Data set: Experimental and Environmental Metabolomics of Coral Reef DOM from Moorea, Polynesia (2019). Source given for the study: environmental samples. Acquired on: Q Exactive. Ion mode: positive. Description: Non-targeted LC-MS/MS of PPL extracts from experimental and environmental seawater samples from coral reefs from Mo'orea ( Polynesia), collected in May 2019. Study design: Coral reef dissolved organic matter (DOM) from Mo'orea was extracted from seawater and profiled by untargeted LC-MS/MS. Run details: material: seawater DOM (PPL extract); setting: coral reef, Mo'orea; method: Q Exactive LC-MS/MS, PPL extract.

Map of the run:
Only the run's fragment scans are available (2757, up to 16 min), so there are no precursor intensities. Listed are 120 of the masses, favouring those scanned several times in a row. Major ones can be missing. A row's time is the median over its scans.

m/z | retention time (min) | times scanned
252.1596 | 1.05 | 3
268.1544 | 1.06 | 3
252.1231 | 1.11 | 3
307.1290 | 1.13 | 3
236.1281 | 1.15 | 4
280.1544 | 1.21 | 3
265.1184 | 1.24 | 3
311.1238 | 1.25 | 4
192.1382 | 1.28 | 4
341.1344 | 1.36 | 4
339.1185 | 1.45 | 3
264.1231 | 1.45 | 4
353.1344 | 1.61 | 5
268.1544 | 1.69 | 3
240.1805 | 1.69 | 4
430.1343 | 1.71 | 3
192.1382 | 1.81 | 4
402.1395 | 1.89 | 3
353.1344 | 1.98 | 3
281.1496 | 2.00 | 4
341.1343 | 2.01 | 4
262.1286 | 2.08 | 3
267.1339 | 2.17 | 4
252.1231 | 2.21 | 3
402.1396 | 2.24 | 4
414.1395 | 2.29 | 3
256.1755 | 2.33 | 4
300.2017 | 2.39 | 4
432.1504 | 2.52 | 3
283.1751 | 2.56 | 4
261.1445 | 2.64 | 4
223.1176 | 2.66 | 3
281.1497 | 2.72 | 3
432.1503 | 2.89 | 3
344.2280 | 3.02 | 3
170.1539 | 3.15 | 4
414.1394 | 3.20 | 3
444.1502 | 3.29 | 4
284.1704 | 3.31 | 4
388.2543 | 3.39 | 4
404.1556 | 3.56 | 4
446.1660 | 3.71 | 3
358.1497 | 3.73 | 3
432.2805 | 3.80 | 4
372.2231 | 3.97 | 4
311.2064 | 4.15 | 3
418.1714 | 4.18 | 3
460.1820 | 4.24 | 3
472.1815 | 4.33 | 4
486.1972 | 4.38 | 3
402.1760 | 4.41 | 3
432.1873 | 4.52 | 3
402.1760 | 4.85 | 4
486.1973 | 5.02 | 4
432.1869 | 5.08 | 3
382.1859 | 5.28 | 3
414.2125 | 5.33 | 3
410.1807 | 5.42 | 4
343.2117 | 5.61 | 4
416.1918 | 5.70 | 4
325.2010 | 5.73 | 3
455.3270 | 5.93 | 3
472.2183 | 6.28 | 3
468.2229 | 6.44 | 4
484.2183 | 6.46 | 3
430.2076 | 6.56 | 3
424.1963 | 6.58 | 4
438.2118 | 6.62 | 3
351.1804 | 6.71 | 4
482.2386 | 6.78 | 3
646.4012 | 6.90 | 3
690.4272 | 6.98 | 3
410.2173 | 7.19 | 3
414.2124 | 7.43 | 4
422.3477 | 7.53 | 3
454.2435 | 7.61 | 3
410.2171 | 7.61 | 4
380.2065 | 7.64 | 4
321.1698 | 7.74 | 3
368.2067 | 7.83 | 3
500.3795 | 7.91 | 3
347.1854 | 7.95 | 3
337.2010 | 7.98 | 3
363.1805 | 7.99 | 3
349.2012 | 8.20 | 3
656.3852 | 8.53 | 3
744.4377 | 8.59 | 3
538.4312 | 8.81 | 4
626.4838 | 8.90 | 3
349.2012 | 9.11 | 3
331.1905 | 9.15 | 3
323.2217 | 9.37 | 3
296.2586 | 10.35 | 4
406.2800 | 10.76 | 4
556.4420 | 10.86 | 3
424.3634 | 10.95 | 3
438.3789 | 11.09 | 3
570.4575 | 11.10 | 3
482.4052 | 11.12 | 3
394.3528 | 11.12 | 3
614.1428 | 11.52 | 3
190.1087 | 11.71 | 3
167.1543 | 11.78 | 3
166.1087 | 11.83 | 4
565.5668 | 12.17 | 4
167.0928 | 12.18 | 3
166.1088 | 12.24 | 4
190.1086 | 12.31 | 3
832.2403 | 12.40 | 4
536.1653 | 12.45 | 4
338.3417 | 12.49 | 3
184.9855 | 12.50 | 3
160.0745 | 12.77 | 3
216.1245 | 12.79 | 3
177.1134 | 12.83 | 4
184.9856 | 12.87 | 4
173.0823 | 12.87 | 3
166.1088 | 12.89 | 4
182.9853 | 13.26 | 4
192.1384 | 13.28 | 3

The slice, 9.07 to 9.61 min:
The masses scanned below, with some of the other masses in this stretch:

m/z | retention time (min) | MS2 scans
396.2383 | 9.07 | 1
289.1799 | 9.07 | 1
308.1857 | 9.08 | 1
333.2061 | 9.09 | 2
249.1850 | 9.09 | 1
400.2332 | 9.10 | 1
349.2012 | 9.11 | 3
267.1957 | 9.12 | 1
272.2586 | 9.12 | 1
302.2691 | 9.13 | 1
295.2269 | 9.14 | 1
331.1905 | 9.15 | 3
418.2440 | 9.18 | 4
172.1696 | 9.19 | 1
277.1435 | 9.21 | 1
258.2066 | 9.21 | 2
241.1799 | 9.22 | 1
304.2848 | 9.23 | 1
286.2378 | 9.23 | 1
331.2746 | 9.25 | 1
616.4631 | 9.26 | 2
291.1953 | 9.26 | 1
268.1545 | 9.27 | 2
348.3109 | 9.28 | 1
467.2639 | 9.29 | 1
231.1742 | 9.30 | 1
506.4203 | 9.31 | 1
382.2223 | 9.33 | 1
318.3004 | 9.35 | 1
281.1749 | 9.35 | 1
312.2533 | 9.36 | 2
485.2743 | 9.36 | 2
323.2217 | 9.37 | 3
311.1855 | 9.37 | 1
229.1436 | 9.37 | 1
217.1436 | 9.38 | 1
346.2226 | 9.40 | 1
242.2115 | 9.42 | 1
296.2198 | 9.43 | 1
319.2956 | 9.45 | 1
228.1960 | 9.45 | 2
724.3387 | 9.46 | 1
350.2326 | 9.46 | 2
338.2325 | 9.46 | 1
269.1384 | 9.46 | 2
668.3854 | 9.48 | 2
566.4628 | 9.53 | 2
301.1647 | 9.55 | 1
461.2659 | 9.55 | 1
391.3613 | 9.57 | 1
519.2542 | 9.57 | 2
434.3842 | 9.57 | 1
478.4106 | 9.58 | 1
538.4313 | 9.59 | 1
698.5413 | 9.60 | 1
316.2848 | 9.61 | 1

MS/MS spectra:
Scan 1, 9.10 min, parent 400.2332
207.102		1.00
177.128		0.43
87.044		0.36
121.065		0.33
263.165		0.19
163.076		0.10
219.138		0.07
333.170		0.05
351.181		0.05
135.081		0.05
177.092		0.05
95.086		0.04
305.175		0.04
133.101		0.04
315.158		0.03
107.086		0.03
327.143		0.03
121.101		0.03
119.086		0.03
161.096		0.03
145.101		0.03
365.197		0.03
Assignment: Ion C20H34NO7+, likely [M+NH4]+ of C20H30O7; structure open. Confidence 0.75.
Possible structures for C20H30O7 [M+NH4]+ (probability): Cc1cc(CCC(=O)OCCOCCOCC(=O)O)cc(C(C)(C)C)c1O (in silico) 0.10 | something else 0.90

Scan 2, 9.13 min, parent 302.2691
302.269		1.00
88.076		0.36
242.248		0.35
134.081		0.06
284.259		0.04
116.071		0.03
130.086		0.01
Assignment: Composition C17H36NO3+; not identified further. Confidence 1.00. Likely class: Carboxylic acids and derivatives.

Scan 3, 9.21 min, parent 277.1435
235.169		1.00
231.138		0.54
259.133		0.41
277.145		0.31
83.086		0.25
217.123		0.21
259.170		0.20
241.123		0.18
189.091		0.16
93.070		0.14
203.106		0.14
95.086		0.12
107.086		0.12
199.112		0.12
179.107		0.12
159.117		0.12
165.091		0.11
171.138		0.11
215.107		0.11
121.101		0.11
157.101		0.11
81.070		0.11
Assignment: Composition C16H21O4+; not identified further. Confidence 1.00.

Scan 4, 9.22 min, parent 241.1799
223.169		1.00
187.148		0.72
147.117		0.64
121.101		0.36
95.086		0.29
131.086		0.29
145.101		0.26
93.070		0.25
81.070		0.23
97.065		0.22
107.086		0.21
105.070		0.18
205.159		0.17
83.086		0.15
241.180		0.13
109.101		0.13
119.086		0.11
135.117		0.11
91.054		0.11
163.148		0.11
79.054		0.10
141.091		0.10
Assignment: A weak lead: FA 14:2;O, C14H24O3, [M+H]+. Confidence 0.51.

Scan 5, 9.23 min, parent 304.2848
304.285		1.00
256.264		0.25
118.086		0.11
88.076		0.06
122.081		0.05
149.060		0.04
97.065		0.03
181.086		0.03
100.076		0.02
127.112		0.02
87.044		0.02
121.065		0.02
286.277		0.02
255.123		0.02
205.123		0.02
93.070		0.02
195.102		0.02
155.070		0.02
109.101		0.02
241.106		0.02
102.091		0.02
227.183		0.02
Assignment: Best ion formula, uncertain: C17H38NO3+. Confidence 0.87.

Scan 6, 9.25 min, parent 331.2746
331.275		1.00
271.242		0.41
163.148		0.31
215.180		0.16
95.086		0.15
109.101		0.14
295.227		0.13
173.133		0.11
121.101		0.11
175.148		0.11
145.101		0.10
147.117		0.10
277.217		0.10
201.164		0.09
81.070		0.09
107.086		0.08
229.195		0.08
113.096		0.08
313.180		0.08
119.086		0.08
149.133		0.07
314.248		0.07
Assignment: Best ion formula, uncertain: C21H35N2O+. Another ion of the same compound would help confirm this. Confidence 0.56.

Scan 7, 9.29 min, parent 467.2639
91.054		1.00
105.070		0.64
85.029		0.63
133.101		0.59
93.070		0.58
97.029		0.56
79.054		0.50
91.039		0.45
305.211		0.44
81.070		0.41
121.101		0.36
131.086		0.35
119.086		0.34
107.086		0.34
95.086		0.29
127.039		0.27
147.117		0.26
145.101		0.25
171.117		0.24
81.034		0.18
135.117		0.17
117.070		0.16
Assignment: Probably MGMG 16:4, C25H40O9, as [M+H-H2O]+. Confidence 0.77.

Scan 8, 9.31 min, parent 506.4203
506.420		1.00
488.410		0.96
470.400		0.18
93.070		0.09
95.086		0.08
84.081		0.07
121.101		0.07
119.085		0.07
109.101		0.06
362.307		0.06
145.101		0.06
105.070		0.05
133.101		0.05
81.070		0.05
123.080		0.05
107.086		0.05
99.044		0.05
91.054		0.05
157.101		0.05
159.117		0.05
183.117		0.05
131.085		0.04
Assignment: Composition C31H56NO4+; not identified further. Confidence 0.90.

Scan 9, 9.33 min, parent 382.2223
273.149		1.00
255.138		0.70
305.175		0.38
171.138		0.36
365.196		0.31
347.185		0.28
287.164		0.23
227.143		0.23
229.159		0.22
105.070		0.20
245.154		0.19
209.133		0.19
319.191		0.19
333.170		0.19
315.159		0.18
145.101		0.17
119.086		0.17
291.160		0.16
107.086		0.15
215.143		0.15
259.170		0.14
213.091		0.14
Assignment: Ion C20H32NO6+, likely [M+NH4]+ of C20H28O6; structure open. Confidence 0.93.

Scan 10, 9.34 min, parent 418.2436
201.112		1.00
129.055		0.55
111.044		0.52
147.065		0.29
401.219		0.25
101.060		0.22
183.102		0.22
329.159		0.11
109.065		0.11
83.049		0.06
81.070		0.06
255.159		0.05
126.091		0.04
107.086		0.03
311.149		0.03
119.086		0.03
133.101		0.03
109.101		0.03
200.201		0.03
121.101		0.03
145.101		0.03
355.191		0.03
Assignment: Composition C20H36NO8+; not identified further. Confidence 1.00.

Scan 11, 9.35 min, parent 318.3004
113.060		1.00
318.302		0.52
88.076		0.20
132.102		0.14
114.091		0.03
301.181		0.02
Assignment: Best ion formula, uncertain: C18H40NO3+. Confidence 0.85.

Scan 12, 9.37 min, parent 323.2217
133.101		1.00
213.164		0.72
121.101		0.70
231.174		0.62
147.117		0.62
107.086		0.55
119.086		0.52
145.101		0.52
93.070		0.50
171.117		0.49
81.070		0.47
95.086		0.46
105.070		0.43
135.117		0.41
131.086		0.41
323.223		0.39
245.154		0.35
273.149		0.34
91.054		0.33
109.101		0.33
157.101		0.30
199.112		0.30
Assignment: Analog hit: Normethandrone | CC1(O)CCC2C3CCC4=CC(=O)CCC4C3CCC21C | [M+H]+ | delta +34.0055 | +H2O2. (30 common, 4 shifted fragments) Likely C19H30O4, observed as [M+H]+. The scaffold is a hypothesis.

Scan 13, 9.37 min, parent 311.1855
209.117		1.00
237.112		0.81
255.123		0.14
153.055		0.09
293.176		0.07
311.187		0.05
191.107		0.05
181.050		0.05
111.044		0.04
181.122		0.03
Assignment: Ion C17H27O5+, likely [M+H]+ of C17H26O5; structure open. Confidence 0.83.

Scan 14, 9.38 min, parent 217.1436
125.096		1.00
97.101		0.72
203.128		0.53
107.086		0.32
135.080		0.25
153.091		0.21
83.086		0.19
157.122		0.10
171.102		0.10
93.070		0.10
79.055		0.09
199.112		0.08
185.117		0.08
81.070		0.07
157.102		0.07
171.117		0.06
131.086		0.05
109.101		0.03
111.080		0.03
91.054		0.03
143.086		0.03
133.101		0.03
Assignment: Likely Dimethyl azelate, COC(=O)CCCCCCCC(=O)OC (C11H20O4, [M+H]+). Confidence 0.71. Likely class: Fatty Acyls.
Possible structures for C11H20O4 [M+H]+ (probability): Dimethyl azelate, COC(=O)CCCCCCCC(=O)OC 0.71 | 10-Methoxy-10-oxodecanoic acid, COC(=O)CCCCCCCCC(=O)O 0.04 | something else 0.25

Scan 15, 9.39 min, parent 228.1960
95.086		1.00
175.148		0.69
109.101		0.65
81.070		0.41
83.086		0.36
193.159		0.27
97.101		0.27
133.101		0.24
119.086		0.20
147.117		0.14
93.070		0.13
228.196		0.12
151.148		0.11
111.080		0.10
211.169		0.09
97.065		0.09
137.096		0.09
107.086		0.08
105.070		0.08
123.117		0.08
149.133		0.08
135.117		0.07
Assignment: Composition C13H26NO2+; not identified further. Confidence 1.00. Likely class: Fatty Acyls.

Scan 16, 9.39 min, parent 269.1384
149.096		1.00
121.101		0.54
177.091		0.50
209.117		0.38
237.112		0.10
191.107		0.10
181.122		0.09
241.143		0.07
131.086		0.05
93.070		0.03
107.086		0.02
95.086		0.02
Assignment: Composition C14H21O5+; not identified further. Confidence 1.00.

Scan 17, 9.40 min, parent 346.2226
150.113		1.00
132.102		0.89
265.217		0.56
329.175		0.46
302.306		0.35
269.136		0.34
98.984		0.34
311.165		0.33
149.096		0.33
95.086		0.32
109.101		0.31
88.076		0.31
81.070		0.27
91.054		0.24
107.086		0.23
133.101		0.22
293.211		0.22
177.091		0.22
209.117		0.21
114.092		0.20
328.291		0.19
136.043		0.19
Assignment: Composition C17H32NO6+; not identified further. A better scan would help confirm this. Confidence 0.95.

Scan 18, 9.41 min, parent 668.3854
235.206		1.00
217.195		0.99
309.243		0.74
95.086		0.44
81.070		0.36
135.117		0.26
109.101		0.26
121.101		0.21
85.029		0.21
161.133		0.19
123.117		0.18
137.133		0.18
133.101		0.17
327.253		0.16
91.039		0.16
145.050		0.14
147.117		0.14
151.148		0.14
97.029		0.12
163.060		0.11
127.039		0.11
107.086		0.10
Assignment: Best ion formula, uncertain: C31H58NO14+.

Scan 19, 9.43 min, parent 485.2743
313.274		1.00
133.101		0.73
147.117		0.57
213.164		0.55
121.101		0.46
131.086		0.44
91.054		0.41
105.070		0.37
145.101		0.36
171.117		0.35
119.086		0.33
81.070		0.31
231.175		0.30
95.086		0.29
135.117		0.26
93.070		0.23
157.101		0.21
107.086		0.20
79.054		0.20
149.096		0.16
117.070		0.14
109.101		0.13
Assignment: Elutes with scan 7, and together they fit one molecule, C25H40O9, as [M+H-H2O]+ there and [M+H]+ here. A weak lead: MGMG 16:4, C25H40O9, [M+H]+. Confidence 0.59.

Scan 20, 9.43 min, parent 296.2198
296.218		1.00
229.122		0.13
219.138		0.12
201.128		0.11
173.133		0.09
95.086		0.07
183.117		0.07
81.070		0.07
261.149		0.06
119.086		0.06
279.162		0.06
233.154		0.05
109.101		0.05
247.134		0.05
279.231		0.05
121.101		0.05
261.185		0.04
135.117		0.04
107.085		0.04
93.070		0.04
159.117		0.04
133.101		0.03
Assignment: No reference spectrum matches. No formula scored well. Fragments with one fitting formula: 95.086 C7H11+, 93.070 C7H9+, 81.070 C6H9+.

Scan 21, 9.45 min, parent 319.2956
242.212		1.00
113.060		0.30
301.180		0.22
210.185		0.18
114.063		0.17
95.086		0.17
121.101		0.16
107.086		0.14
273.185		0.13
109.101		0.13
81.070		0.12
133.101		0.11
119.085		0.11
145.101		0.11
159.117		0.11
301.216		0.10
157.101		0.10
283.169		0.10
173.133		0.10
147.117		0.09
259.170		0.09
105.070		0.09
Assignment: Composition C17H39N2O3+; not identified further. Another ion of the same compound would help confirm this. Confidence 0.93.

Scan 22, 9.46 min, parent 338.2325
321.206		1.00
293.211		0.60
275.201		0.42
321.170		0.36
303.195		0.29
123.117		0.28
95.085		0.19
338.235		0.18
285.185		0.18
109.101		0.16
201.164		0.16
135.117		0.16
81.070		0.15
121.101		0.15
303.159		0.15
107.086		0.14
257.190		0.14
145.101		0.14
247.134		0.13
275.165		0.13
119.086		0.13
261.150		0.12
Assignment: Ion C19H32NO4+, likely [M+NH4]+ of C19H28O4; structure open. Confidence 0.91.

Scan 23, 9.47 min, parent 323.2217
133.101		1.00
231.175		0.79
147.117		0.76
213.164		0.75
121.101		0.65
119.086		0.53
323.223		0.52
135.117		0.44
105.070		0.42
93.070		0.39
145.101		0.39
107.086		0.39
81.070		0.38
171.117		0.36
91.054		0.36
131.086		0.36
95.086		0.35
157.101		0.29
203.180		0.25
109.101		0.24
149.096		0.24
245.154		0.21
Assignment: Composition C19H31O4+; not identified further. Confidence 1.00.

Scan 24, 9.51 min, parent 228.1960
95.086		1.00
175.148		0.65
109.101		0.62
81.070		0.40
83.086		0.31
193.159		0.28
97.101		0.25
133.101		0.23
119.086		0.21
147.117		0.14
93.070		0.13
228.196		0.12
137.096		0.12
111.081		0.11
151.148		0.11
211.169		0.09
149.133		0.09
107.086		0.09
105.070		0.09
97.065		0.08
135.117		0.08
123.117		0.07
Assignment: Composition C13H26NO2+; not identified further. Confidence 1.00. Likely class: Fatty Acyls.

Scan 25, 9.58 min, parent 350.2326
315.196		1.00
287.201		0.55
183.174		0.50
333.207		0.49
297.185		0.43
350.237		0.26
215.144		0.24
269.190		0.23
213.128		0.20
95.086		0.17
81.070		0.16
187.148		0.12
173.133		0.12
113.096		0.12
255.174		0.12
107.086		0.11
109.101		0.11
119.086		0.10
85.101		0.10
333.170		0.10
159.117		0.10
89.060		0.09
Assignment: Ion C20H32NO4+, likely [M+NH4]+ of C20H28O4; structure open. Confidence 0.97.

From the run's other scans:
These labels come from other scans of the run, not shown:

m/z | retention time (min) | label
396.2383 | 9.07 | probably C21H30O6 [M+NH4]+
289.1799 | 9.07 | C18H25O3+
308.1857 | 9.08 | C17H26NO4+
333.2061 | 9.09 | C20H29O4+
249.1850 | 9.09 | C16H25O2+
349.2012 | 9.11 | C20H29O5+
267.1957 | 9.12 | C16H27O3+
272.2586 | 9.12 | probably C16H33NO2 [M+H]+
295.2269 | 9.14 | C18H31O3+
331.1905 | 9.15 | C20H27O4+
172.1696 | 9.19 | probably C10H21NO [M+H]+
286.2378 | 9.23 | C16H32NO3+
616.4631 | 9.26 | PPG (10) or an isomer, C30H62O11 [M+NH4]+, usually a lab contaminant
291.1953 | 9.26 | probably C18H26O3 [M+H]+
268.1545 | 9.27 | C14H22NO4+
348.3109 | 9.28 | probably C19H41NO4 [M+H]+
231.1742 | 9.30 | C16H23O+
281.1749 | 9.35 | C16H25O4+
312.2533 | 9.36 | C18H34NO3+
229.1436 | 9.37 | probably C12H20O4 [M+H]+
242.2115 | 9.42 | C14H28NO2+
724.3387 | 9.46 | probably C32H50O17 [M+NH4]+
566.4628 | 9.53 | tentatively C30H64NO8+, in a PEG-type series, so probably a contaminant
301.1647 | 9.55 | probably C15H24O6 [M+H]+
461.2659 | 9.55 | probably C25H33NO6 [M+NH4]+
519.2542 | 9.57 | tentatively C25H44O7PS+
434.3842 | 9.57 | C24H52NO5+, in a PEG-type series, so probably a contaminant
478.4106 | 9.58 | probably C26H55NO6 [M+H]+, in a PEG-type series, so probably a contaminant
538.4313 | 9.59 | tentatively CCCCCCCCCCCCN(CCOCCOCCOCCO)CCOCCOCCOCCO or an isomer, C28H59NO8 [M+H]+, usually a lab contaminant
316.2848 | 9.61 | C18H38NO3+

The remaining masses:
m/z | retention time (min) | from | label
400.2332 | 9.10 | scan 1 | probably C20H30O7 [M+NH4]+
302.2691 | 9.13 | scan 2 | C17H36NO3+
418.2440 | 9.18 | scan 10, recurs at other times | C20H36NO8+ (perhaps background, or a peak's tail)
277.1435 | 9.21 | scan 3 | C16H21O4+
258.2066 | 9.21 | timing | probably [M+NH4]+ of the molecule that gives 241.1799 (tentatively FA 14:2;O)
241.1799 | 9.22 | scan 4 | tentatively FA 14:2;O, C14H24O3 [M+H]+
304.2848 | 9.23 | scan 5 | tentatively C17H38NO3+
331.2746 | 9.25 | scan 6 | tentatively C21H35N2O+
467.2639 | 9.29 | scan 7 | likely MGMG 16:4, C25H40O9 [M+H-H2O]+
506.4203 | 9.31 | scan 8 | C31H56NO4+
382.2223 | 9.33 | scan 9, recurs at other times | probably C20H28O6 [M+NH4]+ (perhaps background, or a peak's tail)
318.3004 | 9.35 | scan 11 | tentatively C18H40NO3+, in a PEG-type series, so probably a contaminant
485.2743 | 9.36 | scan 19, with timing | probably [M+H]+ of the molecule that gives 467.2639 (likely MGMG 16:4)
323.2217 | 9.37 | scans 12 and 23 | probably C19H30O4 [M+H]+
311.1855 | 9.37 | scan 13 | probably C17H26O5 [M+H]+
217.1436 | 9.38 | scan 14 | likely Dimethyl azelate, C11H20O4 [M+H]+
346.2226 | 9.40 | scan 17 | probably C17H32NO6+
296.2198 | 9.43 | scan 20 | unlabelled
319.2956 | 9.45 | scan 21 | probably C17H39N2O3+
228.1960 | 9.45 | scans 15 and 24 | C13H26NO2+
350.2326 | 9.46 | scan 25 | probably C20H28O4 [M+NH4]+
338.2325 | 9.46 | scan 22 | probably C19H28O4 [M+NH4]+
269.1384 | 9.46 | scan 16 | C14H21O5+
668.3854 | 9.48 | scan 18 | tentatively C31H58NO14+
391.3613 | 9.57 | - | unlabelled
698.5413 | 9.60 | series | likely a PEG-type polymer or detergent, one of a series 44.026 Da apart in neutral mass

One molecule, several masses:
- At 9.22 min, 2 masses probably come from one molecule, tentatively FA 14:2;O (C14H24O3): 241.1799 [M+H]+ and 258.2066 [M+NH4]+.
- At 9.29 min, 2 masses probably come from one molecule, likely MGMG 16:4 (C25H40O9): 467.2639 [M+H-H2O]+ and 485.2743 [M+H]+.